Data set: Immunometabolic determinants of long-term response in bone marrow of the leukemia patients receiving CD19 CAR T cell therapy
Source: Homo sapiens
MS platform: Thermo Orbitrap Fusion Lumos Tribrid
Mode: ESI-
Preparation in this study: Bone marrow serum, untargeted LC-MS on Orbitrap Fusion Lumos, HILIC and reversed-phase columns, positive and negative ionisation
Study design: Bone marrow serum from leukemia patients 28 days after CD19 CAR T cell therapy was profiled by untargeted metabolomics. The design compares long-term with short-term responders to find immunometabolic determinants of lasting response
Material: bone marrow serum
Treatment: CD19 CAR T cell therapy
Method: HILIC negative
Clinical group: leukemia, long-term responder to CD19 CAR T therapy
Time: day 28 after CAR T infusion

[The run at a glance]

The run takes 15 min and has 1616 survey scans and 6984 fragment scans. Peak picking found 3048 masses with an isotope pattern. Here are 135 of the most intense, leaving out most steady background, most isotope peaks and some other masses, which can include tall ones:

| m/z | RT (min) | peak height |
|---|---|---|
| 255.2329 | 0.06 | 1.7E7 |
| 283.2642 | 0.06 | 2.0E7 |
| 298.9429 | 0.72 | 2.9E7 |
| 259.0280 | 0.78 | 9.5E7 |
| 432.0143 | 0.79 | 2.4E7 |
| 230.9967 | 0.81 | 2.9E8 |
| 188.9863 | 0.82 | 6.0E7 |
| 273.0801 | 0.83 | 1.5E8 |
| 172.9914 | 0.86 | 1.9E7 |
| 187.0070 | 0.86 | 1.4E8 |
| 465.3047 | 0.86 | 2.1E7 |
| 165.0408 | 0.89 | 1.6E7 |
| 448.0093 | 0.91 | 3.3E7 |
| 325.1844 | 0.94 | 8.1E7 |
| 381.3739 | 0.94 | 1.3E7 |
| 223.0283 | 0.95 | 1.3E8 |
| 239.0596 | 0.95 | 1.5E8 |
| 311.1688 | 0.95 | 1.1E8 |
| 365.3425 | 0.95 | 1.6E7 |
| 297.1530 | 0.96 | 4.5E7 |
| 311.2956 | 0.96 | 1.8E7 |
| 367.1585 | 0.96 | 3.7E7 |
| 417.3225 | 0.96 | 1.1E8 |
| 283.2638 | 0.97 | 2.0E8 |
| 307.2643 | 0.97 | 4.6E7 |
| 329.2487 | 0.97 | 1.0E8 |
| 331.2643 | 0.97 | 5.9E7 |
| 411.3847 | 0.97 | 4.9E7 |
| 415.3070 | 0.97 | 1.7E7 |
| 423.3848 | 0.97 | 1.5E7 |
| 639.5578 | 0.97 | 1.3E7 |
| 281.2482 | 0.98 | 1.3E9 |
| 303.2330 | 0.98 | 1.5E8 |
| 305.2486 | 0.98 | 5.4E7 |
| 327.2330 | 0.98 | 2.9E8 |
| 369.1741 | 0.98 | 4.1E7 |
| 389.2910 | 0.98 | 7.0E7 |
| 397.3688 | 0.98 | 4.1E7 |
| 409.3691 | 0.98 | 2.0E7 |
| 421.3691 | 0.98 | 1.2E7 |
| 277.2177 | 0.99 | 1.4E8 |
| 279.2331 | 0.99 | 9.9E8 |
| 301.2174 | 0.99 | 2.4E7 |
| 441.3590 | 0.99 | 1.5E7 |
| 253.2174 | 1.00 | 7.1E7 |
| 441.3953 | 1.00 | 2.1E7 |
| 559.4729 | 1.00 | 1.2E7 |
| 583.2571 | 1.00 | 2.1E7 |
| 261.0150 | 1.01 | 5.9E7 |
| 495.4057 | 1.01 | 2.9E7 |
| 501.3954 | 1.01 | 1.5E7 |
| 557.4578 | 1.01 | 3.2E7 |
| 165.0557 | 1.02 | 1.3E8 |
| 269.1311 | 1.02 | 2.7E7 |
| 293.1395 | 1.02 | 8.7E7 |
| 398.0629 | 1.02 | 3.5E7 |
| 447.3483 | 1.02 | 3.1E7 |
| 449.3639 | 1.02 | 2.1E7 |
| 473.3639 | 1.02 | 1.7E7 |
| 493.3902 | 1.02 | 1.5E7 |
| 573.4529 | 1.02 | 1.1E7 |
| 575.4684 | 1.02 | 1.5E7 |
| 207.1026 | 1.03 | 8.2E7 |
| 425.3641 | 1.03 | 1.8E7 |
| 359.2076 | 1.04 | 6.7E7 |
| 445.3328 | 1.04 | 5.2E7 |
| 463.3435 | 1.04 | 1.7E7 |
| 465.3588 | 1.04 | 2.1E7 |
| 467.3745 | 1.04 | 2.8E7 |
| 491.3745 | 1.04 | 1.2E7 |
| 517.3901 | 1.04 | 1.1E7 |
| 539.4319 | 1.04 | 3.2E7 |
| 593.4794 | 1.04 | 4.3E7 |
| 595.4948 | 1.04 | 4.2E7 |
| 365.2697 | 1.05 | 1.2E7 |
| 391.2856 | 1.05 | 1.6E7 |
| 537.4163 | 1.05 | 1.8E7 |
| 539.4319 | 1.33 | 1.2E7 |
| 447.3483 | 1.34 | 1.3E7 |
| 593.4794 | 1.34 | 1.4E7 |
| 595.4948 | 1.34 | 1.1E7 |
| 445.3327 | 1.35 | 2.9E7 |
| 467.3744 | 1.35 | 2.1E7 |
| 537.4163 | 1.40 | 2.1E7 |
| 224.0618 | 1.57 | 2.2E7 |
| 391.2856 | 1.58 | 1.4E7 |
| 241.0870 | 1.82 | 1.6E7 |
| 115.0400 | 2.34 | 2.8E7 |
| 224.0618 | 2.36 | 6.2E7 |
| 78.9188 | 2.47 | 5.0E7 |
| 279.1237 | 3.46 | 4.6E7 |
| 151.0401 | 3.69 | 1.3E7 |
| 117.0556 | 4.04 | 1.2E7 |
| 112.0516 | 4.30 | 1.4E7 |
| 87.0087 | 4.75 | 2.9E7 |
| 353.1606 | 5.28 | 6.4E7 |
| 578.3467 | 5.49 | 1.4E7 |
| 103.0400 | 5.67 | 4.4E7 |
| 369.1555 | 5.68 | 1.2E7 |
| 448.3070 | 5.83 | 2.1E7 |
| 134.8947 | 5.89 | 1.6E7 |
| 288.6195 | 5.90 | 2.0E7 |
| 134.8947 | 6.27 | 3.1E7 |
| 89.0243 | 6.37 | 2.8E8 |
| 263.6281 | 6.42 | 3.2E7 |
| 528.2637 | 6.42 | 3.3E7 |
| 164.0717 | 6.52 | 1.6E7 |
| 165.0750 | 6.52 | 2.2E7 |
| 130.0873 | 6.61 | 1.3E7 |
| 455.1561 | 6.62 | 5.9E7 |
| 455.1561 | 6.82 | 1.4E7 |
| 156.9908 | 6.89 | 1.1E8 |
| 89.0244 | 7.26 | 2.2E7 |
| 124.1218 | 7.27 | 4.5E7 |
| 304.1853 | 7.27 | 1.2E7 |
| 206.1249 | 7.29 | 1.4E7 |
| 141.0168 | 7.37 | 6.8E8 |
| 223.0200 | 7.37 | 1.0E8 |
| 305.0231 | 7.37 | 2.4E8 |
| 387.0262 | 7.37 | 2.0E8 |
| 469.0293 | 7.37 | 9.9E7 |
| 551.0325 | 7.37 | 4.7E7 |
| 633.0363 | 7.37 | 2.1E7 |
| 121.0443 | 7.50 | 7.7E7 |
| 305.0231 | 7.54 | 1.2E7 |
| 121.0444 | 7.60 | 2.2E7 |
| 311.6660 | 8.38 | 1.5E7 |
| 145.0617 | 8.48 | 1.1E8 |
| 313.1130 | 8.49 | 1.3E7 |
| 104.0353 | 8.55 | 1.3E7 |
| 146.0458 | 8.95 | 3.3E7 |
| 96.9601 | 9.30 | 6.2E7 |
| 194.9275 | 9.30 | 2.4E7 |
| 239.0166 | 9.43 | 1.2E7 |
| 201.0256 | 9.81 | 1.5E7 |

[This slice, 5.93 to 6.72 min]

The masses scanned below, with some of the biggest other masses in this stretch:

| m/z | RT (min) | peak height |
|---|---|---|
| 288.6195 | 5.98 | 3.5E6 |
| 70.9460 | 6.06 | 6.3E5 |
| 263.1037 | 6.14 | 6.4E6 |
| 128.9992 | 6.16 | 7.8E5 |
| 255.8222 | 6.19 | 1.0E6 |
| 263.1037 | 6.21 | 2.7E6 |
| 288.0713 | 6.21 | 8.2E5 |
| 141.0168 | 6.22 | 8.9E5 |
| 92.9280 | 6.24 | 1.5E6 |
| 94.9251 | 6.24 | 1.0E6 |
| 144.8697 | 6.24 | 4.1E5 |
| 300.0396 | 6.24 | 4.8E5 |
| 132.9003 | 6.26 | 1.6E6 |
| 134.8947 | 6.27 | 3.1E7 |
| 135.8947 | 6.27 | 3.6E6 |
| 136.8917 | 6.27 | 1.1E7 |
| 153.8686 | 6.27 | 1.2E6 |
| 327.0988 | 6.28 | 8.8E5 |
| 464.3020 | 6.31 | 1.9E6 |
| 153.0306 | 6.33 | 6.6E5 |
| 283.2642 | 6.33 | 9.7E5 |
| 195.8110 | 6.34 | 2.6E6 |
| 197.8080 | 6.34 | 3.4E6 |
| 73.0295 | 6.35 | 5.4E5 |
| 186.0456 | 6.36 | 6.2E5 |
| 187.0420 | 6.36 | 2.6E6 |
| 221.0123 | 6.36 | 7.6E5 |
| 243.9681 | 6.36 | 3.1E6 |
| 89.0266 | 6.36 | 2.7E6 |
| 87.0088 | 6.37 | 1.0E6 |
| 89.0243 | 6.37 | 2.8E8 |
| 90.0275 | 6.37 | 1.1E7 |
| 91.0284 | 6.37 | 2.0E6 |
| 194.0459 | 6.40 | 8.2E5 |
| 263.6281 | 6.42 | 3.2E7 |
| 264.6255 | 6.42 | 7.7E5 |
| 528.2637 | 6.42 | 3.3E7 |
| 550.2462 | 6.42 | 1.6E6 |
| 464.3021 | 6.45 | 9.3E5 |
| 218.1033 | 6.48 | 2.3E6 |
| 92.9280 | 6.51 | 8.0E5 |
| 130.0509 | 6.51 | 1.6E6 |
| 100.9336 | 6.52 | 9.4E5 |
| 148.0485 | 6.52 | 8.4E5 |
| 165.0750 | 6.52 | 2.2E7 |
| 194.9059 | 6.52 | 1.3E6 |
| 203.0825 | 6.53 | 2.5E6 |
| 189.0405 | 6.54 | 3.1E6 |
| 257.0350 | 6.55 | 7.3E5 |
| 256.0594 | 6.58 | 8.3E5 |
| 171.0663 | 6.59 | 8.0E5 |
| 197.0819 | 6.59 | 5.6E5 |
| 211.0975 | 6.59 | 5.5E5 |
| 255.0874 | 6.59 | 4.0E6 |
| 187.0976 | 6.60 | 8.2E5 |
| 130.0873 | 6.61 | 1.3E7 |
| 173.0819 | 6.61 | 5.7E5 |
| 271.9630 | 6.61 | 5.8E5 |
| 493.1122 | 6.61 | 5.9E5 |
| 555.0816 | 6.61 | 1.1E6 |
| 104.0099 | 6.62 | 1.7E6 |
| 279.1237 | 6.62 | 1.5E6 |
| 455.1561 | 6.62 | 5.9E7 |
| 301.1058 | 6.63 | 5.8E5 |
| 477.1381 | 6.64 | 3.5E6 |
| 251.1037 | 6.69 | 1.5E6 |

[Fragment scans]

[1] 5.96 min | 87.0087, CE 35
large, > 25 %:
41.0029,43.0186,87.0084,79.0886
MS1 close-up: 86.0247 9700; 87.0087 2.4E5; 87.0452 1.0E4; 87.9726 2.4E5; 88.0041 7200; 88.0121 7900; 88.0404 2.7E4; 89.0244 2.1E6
The ion is C3H3O3-. (p = 1.00).
Peak assignments: m/z 41.0029 C2HO- (loss of CH2O2) | m/z 43.0186 C2H3O- (loss of CO2) | m/z 87.0084 C3H3O3- (precursor)

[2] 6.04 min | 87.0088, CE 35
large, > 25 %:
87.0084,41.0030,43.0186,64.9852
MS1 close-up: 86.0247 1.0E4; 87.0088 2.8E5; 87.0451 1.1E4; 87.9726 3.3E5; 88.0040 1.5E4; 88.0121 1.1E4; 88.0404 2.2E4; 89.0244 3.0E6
The ion is C3H3O3-. (p = 1.00).
Peak assignments: m/z 41.0030 C2HO- (loss of CH2O2) | m/z 43.0186 C2H3O- (loss of CO2) | m/z 87.0084 C3H3O3- (precursor)

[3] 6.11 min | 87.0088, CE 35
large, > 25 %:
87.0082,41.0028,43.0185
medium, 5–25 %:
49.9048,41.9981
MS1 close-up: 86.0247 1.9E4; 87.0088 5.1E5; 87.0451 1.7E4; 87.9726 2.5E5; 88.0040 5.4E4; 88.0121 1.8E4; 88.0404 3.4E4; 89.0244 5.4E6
The ion is C3H3O3-. (p = 1.00).
Peak assignments: m/z 41.0028 C2HO- (loss of CH2O2) | m/z 43.0185 C2H3O- (loss of CO2) | m/z 87.0082 C3H3O3- (precursor)

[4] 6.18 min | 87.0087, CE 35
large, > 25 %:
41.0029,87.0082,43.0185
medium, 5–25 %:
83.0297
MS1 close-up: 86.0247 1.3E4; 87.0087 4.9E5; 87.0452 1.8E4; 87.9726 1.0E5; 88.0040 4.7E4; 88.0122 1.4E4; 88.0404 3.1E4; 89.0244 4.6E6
The ion is C3H3O3-. (p = 1.00).
Peak assignments: m/z 41.0029 C2HO- (loss of CH2O2) | m/z 43.0185 C2H3O- (loss of CO2) | m/z 87.0082 C3H3O3- (precursor)

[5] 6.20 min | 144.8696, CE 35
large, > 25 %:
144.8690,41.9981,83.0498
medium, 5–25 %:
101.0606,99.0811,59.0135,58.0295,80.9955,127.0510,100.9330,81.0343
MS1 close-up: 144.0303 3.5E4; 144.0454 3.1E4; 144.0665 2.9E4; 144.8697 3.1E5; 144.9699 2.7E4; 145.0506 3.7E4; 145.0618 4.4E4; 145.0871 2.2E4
No confident formula. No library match.

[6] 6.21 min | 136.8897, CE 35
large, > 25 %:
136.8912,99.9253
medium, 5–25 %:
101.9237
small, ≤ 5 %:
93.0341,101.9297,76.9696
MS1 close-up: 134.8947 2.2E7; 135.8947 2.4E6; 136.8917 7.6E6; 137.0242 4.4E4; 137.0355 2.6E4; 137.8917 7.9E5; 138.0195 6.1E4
Reads as inorganic or metal-containing ion. (p = 0.80)

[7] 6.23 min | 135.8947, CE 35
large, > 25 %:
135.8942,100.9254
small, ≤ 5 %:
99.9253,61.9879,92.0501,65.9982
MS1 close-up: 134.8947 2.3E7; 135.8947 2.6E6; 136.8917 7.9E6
Reads as inorganic or metal-containing ion. (p = 0.80)

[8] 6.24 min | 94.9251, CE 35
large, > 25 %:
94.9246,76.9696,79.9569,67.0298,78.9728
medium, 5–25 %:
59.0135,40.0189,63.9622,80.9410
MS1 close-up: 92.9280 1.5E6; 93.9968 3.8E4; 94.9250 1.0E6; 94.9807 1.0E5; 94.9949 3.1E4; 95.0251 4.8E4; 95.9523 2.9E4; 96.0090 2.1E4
Reads as inorganic or metal-containing ion. (p = 0.80)

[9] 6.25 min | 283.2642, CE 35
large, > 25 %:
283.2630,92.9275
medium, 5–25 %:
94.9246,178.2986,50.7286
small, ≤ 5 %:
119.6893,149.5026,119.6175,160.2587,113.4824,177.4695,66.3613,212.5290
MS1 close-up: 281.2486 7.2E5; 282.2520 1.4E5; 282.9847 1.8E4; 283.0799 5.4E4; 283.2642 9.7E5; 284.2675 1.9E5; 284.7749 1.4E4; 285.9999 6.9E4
Best ion formula, uncertain: C18H35O2-.

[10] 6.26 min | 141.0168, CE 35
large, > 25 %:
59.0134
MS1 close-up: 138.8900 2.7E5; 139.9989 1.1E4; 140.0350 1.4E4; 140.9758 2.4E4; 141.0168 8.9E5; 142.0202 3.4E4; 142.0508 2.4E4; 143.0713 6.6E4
Best ion formula, uncertain: C4H6NaO4-. Another ion of the same compound would help confirm this. (p = 0.78).
Peak assignments: m/z 59.0134 C2H3O2- (loss of C2H3NaO2)

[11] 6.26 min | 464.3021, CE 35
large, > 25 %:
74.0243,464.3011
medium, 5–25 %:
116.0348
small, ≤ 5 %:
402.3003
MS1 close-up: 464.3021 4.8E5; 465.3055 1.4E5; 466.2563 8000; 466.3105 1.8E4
Ion C26H42NO6-, likely [M-H]- of C26H43NO6; structure open. (p = 0.99). Likely class: Steroids and steroid derivatives.
Possible structures for C26H43NO6 [M-H]- (probability): glycohyocholic acid, CC(CCC(=O)NCC(=O)O)C1CCC2C3C(O)C(O)C4CC(O)CCC4(C)C3CCC12C: 10% | CC(CCC(=O)NCC(=O)O)C1CCC2C3CC(O)C4CC(O)CCC4(C)C3CC(O)C12C: 9% | glycocholic acid, CC(CCC(=O)NCC(=O)O)C1CCC2C3C(O)CC4CC(O)CCC4(C)C3CC(O)C12C: 7% | CC(CCC(=O)NCC(=O)O)C1CCC2C3(O)CCC4CC(O)CCC4(C)C3CC(O)C12C: 5% | other: 69%
Peak assignments: m/z 74.0243 C2H4NO2- | m/z 116.0348 C4H6NO3- | m/z 464.3011 C26H42NO6- (precursor)

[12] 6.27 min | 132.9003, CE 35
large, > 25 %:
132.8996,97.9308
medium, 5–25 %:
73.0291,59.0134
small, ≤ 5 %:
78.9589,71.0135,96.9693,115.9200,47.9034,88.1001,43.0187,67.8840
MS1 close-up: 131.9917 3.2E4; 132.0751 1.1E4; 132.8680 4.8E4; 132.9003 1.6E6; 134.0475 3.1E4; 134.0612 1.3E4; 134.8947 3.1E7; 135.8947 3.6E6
No confident formula. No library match.

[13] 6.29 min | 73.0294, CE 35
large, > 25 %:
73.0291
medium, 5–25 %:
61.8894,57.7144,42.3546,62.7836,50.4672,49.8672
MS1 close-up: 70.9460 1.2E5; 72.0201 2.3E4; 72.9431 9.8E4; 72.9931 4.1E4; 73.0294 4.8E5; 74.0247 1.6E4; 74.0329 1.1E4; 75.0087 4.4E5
Best ion formula, uncertain: C3H5O2-. This scan alone may not settle the call.

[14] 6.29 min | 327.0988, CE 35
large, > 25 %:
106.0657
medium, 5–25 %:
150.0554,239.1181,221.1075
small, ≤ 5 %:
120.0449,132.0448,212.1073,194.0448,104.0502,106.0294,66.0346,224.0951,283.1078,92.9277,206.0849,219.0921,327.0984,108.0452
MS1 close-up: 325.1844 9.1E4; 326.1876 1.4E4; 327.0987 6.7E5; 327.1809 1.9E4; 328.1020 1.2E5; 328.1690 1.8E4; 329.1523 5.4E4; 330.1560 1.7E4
Ion C17H15N2O5-, likely [M-H]- of C17H16N2O5; structure open. (p = 0.93).
Peak assignments: m/z 106.0657 C7H8N- | m/z 120.0449 C7H6NO- | m/z 150.0554 C8H8NO2- | m/z 221.1075 C15H13N2- | m/z 239.1181 C15H15N2O- (loss of C2O4) | m/z 327.0984 C17H15N2O5- (precursor)

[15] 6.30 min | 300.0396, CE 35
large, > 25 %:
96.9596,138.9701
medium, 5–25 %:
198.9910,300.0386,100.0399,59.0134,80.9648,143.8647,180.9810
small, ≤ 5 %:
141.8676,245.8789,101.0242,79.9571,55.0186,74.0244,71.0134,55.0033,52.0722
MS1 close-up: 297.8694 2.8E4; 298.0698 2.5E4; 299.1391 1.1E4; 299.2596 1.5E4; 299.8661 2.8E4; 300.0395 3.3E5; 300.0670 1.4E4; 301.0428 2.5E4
[M-H]- of C8H15NO9S; best candidate, uncertain: N-Acetylglucosamine 6-sulfate, CC(=O)NC1C(O)OC(COS(=O)(=O)O)C(O)C1O. (p = 0.68). Likely class: Organooxygen compounds.
Possible structures for C8H15NO9S [M-H]- (probability): N-Acetylglucosamine 6-sulfate, CC(=O)NC1C(O)OC(COS(=O)(=O)O)C(O)C1O: 68% | N-Acetylgalactosamine 6-sulfate, CC(=O)NC(C=O)C(O)C(O)C(O)COS(=O)(=O)O: 3% | other: 29%
Peak assignments: m/z 59.0134 C2H3O2- | m/z 80.9648 HO3S- | m/z 96.9596 HO4S- | m/z 100.0399 C4H6NO2- | m/z 138.9701 C2H3O5S- | m/z 180.9810 C4H5O6S- | m/z 198.9910 C4H7O7S- | m/z 300.0386 C8H14NO9S- (precursor)

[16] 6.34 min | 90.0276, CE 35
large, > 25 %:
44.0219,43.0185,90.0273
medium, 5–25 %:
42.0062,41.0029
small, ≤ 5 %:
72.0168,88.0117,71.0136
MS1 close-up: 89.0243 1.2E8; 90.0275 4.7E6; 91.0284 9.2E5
The ion is C3H5O3-. What was isolated is the M+1 isotope of that ion.

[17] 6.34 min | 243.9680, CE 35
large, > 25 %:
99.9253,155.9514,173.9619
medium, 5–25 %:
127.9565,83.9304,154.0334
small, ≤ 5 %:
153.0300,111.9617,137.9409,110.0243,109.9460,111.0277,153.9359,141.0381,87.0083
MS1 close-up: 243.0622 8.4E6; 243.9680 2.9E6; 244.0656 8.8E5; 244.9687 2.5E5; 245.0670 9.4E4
Reads as inorganic or metal-containing ion. (p = 0.80)

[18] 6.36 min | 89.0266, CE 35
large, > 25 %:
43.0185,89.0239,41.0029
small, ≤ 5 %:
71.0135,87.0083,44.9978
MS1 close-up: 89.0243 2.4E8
No confident formula. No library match.

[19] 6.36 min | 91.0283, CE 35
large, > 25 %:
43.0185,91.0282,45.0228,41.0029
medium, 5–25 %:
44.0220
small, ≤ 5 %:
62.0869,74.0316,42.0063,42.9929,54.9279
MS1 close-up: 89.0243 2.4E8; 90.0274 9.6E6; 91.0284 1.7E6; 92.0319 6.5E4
Neutral losses: CH2O2 to 45.0228. By mass alone: 43.0185 C2H3O-. No confident formula. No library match.

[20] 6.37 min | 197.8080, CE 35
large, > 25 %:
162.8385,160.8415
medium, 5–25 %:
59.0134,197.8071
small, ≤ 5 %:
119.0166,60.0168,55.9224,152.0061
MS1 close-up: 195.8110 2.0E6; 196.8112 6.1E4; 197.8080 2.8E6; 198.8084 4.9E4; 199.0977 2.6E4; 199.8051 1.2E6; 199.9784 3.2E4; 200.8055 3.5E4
Reads as inorganic or metal-containing ion. (p = 0.80)

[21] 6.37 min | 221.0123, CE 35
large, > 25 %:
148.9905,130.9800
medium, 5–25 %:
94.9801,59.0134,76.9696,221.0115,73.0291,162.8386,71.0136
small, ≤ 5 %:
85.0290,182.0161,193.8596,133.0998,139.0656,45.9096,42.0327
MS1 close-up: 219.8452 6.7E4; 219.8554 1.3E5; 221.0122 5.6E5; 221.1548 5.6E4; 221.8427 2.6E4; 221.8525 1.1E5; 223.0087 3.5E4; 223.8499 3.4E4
Ranked ion formulas (unconfirmed): C7H9O6S- 0.78. Top candidate: [M-H]- of C7H10O6S. Assuming C7H9O6S-: assigned ions: 148.9905 C4H5O4S-, 130.9800 C4H3O3S-, 94.9801 CH3O3S-, 76.9696 CHO2S-, 73.0291 C3H5O2-, 71.0136 C3H3O2-, 59.0134 C2H3O2-. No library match.

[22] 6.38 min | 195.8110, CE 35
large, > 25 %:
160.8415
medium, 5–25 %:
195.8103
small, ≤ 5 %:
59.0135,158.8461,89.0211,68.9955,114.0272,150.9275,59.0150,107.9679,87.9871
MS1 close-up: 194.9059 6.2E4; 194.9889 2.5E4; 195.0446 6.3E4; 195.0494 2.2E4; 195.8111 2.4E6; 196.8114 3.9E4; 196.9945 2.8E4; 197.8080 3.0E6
Reads as inorganic or metal-containing ion. This scan alone may not settle the call. (p = 0.70)

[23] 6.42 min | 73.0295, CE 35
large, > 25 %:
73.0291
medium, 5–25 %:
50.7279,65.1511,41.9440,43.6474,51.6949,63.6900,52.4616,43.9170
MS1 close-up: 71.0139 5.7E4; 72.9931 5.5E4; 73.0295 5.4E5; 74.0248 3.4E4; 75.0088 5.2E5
The ion is C3H5O2-. This scan alone may not settle the call.

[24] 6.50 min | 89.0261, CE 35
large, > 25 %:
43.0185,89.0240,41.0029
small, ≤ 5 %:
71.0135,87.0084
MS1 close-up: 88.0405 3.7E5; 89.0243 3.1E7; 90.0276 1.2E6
The ion is C3H5O3-. (p = 0.92).
Peak assignments: m/z 41.0029 C2HO- (loss of CH4O2) | m/z 43.0185 C2H3O- (loss of CH2O2) | m/z 89.0240 C3H5O3- (precursor)

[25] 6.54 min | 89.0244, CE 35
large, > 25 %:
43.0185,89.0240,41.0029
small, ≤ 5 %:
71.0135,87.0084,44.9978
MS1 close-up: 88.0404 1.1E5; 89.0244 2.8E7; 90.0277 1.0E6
The ion is C3H5O3-. (p = 1.00).
Peak assignments: m/z 41.0029 C2HO- (loss of CH4O2) | m/z 43.0185 C2H3O- (loss of CH2O2) | m/z 89.0240 C3H5O3- (precursor)

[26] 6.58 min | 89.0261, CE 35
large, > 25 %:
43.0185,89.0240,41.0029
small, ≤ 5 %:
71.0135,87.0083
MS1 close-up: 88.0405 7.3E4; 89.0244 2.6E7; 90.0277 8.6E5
The ion is C3H5O3-. (p = 0.92).
Peak assignments: m/z 41.0029 C2HO- (loss of CH4O2) | m/z 43.0185 C2H3O- (loss of CH2O2) | m/z 89.0240 C3H5O3- (precursor)

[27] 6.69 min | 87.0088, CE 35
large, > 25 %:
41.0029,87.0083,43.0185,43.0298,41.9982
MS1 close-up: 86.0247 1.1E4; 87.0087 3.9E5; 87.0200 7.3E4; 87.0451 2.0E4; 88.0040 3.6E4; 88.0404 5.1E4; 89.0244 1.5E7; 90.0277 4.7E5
The ion is C3H3O3-. (p = 1.00).
Peak assignments: m/z 41.0029 C2HO- (loss of CH2O2) | m/z 43.0185 C2H3O- (loss of CO2) | m/z 87.0083 C3H3O3- (precursor)

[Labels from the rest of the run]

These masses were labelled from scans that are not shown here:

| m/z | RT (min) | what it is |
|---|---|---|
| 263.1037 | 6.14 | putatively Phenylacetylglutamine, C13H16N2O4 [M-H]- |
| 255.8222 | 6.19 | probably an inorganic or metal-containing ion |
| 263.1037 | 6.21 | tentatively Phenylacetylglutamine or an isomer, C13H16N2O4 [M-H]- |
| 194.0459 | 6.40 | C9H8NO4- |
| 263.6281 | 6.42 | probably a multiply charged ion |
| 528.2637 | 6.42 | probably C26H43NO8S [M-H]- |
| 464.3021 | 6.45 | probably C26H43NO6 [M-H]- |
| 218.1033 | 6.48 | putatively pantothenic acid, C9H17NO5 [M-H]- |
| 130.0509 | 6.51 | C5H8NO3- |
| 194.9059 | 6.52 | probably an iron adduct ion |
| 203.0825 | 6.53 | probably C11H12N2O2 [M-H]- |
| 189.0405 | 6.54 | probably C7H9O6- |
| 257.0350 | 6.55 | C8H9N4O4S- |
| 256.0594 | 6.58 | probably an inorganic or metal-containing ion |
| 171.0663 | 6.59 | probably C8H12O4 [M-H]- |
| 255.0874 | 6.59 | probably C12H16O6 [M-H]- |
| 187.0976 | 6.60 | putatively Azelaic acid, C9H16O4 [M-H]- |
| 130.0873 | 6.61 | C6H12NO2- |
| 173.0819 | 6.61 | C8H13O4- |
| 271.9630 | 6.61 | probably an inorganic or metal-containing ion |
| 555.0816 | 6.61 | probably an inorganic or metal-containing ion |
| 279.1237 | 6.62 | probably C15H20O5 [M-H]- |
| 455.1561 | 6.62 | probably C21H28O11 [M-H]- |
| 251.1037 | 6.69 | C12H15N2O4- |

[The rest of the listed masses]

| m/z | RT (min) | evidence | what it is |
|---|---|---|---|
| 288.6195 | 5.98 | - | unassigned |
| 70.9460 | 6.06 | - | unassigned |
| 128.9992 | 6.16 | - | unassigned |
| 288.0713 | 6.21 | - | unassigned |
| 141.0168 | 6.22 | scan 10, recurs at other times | tentatively C4H6NaO4- (perhaps background, or a peak's tail) |
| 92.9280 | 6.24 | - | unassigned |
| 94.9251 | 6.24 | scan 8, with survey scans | probably an isotope peak of 92.9280 |
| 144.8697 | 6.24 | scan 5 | unassigned |
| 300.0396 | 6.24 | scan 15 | tentatively N-Acetylglucosamine 6-sulfate, C8H15NO9S [M-H]- |
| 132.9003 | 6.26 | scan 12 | unassigned |
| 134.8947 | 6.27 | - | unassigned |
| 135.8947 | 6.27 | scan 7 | probably an inorganic or metal-containing ion |
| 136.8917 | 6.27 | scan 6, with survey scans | probably an isotope peak of 134.8947 |
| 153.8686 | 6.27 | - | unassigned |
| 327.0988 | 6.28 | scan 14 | probably C17H16N2O5 [M-H]- |
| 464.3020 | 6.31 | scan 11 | probably C26H43NO6 [M-H]- |
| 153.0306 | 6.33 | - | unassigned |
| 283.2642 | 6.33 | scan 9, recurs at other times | tentatively C18H35O2- (perhaps background, or a peak's tail) |
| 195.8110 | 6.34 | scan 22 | probably an inorganic or metal-containing ion |
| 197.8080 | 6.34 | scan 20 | probably an inorganic or metal-containing ion |
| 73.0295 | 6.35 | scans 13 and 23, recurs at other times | tentatively C3H5O2- (perhaps background, or a peak's tail) |
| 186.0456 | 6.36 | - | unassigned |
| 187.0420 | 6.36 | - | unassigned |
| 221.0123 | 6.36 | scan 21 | unassigned |
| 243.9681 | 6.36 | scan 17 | probably an inorganic or metal-containing ion |
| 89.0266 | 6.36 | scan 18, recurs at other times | unassigned (perhaps background, or a peak's tail) |
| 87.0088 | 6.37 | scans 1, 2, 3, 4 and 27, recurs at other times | C3H3O3- (perhaps background, or a peak's tail) |
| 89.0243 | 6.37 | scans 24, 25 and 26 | C3H5O3- |
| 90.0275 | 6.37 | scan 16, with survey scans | probably an isotope peak of 89.0243 |
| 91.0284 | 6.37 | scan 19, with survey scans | probably an isotope peak of 89.0243 |
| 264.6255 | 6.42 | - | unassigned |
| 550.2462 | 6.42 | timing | probably [M+Na-2H]- of the molecule that gives 528.2637 (C26H43NO8S) |
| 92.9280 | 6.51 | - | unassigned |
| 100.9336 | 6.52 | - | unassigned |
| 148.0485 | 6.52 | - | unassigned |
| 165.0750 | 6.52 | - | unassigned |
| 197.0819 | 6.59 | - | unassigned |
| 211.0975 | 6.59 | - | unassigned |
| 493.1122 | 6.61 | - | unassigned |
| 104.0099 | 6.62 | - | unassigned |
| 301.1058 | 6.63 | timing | probably [M+Na-2H]- of the molecule that gives 279.1237 (C15H20O5) |
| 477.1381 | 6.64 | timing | probably [M+Na-2H]- of the molecule that gives 455.1561 (C21H28O11) |

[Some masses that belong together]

- At 6.42 min, 2 masses probably come from one molecule, C26H43NO8S: 528.2637 [M-H]- and 550.2462 [M+Na-2H]-.
- At 6.62 min, 2 masses probably come from one molecule, C21H28O11: 455.1561 [M-H]- and 477.1381 [M+Na-2H]-.
- At 6.62 min, 2 masses probably come from one molecule, C15H20O5: 279.1237 [M-H]- and 301.1058 [M+Na-2H]-.